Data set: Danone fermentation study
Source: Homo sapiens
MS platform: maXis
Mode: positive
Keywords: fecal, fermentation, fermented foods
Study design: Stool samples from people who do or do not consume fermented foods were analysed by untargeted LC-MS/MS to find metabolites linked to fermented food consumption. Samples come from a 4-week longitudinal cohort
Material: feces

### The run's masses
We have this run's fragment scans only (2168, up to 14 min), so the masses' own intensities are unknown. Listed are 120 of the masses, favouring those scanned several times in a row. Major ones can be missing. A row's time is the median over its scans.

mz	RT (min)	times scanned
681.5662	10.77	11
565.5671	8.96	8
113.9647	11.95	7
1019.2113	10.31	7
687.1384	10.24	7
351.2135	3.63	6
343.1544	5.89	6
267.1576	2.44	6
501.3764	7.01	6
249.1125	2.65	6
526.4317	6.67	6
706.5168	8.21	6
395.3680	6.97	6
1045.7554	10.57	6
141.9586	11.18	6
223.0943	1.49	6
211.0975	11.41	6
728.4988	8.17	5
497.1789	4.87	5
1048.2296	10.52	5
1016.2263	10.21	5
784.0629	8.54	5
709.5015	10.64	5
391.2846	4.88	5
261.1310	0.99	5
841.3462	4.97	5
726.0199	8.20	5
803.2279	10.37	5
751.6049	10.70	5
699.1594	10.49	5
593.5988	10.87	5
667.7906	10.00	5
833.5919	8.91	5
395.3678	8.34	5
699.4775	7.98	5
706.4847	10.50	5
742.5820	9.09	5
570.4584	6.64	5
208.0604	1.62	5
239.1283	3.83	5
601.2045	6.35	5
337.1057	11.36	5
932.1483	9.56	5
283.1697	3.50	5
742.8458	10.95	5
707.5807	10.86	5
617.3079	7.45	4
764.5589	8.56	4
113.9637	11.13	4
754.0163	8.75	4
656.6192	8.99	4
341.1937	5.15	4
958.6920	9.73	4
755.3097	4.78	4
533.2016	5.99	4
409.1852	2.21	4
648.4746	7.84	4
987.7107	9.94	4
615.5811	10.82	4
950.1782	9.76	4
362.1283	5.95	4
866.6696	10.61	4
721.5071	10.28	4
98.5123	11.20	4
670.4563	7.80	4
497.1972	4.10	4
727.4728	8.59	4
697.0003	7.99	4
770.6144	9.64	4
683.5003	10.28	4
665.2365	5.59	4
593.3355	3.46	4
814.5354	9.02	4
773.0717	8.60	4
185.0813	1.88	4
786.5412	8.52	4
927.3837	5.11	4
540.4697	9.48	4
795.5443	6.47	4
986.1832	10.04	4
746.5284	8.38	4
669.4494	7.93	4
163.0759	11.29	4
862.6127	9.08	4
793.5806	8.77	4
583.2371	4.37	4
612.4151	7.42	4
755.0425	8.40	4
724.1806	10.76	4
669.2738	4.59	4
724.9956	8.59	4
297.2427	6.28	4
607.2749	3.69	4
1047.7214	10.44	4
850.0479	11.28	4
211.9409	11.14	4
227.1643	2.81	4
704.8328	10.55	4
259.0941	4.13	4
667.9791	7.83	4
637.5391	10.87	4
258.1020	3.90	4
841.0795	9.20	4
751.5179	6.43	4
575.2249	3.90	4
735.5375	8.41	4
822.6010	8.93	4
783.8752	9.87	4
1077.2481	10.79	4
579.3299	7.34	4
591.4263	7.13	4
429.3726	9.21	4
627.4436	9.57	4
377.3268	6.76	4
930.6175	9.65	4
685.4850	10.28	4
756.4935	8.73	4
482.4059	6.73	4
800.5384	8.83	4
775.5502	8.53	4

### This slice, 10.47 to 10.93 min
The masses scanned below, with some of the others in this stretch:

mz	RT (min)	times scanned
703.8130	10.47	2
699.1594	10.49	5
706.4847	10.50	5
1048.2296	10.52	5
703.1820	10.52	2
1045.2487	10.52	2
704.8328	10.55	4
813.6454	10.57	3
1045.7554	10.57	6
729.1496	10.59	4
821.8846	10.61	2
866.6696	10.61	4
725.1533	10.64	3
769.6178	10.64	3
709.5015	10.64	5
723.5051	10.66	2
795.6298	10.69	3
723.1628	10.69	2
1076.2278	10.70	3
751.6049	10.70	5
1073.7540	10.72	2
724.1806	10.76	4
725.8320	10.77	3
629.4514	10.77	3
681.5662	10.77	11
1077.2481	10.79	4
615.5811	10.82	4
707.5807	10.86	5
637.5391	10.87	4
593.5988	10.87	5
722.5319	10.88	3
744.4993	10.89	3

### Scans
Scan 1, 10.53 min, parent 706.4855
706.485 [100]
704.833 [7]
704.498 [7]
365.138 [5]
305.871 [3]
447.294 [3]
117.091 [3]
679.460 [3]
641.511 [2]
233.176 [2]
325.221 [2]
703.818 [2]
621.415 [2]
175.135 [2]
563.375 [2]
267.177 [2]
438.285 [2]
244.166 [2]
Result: Unassigned.

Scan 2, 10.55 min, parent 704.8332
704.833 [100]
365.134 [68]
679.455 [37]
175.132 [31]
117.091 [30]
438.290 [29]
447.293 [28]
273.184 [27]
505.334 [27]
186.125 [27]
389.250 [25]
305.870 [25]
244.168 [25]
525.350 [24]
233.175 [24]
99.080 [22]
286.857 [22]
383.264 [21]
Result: By mass alone: 117.091 C6H13O2+.

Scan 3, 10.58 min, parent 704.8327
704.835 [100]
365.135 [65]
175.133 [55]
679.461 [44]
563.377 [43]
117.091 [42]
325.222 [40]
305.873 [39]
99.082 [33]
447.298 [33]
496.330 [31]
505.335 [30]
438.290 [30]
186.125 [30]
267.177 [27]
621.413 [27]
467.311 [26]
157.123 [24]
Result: By mass alone: 157.123 C9H17O2+, 117.091 C6H13O2+.

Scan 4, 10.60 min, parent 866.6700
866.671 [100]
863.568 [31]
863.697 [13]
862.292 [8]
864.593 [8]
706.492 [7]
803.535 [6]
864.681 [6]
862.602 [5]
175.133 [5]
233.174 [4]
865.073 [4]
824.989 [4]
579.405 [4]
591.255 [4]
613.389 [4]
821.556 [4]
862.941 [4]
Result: Best ion formula, uncertain: C48H93NNaO10+. Another ion of the same compound would help confirm this.

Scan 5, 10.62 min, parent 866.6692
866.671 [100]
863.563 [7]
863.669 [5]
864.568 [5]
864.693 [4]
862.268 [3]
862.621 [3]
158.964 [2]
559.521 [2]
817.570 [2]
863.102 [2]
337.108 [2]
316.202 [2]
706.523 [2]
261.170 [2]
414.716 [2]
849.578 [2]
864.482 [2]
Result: Best ion formula, uncertain: C48H93NNaO10+. Another ion of the same compound would help confirm this.

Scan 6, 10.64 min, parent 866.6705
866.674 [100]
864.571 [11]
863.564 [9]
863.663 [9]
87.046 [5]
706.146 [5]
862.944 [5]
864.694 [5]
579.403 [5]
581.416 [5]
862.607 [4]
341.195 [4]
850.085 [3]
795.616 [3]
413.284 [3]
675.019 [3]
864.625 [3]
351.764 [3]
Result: Best ion formula, uncertain: C48H93NNaO10+. Another ion of the same compound would help confirm this.

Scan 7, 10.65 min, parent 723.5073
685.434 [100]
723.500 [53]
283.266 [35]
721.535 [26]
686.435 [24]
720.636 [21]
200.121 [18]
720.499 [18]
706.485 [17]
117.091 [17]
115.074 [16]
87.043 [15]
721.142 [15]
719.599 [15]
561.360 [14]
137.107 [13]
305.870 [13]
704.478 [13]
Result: By mass alone: 137.107 C8H13N2+, 117.091 C6H13O2+.

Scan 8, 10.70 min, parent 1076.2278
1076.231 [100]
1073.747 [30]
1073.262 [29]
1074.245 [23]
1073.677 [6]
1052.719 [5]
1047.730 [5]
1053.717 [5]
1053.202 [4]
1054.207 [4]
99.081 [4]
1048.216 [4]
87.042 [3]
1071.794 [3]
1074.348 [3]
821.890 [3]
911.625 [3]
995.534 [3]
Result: By mass alone: 99.081 C6H11O+.

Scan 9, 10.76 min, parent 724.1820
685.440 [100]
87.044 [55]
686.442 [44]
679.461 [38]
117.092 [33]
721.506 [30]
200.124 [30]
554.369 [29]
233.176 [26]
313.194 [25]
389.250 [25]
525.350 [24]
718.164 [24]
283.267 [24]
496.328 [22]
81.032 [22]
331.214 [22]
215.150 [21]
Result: By mass alone: 117.092 C6H13O2+, 87.044 C4H7O2+.

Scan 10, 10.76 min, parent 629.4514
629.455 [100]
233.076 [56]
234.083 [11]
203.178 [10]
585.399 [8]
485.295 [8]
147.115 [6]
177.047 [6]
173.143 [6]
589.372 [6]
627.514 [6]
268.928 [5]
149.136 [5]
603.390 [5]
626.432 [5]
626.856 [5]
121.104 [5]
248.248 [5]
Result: Best ion formula, uncertain: C37H61N2O6+. This scan alone may not settle the call. Confidence 0.78.
Fragment ions: 233.076: C8H13N2O6+; 585.399: C35H55NO6+•; 629.455: C37H61N2O6+ (precursor)

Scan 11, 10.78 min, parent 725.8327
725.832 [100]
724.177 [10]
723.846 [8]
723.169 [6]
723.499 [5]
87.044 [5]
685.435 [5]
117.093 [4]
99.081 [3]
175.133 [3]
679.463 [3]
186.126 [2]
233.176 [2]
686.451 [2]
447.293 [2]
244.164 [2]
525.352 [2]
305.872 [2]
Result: By mass alone: 99.081 C6H11O+, 87.044 C4H7O2+.

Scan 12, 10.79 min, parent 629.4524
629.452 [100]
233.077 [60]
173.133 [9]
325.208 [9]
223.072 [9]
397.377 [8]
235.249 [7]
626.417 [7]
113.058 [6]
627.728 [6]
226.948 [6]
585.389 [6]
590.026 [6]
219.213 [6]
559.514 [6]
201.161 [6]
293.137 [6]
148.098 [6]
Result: Best ion formula, uncertain: C37H61N2O6+. This scan alone may not settle the call. Confidence 0.78.
Fragment ions: 173.133: C13H17+; 201.161: C10H21N2O2+; 223.072: C10H11N2O4+; 233.077: C8H13N2O6+; 293.137: C16H21O5+; 397.377: C24H49N2O2+; 585.389: C34H53N2O6+ (C3H8 lost); 629.452: C37H61N2O6+ (precursor)

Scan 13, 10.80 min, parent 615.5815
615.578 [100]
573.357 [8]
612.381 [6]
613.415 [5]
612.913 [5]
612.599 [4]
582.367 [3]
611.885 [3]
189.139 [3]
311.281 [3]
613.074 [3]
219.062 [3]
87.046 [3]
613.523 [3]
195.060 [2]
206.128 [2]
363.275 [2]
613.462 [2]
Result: Best ion formula, uncertain: C38H76N2NaO2+. Another ion of the same compound would help confirm this.

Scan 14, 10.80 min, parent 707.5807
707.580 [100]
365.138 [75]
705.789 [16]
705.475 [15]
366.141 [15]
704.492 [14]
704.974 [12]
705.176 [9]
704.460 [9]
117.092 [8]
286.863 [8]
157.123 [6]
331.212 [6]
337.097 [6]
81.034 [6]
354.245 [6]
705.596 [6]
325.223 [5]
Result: By mass alone: 157.123 C9H17O2+, 117.092 C6H13O2+, 81.034 C5H5O+.

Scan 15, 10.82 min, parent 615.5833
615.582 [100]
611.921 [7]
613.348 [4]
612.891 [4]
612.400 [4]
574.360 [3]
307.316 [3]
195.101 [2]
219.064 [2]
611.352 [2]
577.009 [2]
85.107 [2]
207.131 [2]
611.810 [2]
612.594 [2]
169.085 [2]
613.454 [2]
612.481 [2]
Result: Best ion formula, uncertain: C38H76N2NaO2+. Another ion of the same compound would help confirm this.

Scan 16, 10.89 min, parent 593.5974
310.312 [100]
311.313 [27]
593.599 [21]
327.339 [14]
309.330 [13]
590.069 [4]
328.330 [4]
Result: Tentatively CCCCCCCCCCCCCCCCCC(=O)NCCNC(=O)CCCCCCCCCCCCCCCCC or a related isomer (C38H76N2O2, [M+H]+). This scan alone may not settle the call. Confidence 0.63.
Fragment ions: 310.312: C20H40NO+; 593.599: C38H77N2O2+ (precursor)

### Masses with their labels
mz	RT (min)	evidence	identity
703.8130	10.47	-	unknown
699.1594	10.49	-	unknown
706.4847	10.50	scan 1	unknown
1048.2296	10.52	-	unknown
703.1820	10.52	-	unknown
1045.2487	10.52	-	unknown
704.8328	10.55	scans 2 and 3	unknown
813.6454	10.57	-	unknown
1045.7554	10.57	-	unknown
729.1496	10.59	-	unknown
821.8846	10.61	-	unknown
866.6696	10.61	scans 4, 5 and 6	tentatively C48H93NNaO10+
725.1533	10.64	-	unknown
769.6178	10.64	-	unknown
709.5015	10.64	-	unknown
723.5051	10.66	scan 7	unknown
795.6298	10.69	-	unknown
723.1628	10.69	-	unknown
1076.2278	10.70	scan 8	unknown
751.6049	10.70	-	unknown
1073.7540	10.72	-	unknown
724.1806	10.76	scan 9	unknown
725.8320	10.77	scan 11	unknown
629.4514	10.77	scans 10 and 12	tentatively C37H61N2O6+
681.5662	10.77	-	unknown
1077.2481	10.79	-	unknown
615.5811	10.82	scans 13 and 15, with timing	probably [M+Na]+ of the molecule that gives 593.5988 (C38H76N2O2), usually a lab contaminant
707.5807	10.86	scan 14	unknown
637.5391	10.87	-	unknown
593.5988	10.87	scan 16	tentatively CCCCCCCCCCCCCCCCCC(=O)NCCNC(=O)CCCCCCCCCCCCCCCCC or an isomer, C38H76N2O2 [M+H]+, usually a lab contaminant
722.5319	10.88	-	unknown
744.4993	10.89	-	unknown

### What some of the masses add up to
- At 10.87 min, 2 masses probably come from one molecule, tentatively CCCCCCCCCCCCCCCCCC(=O)NCCNC(=O)CCCCCCCCCCCCCCCCC or an isomer (C38H76N2O2), usually a lab contaminant: 593.5988 [M+H]+ and 615.5811 [M+Na]+.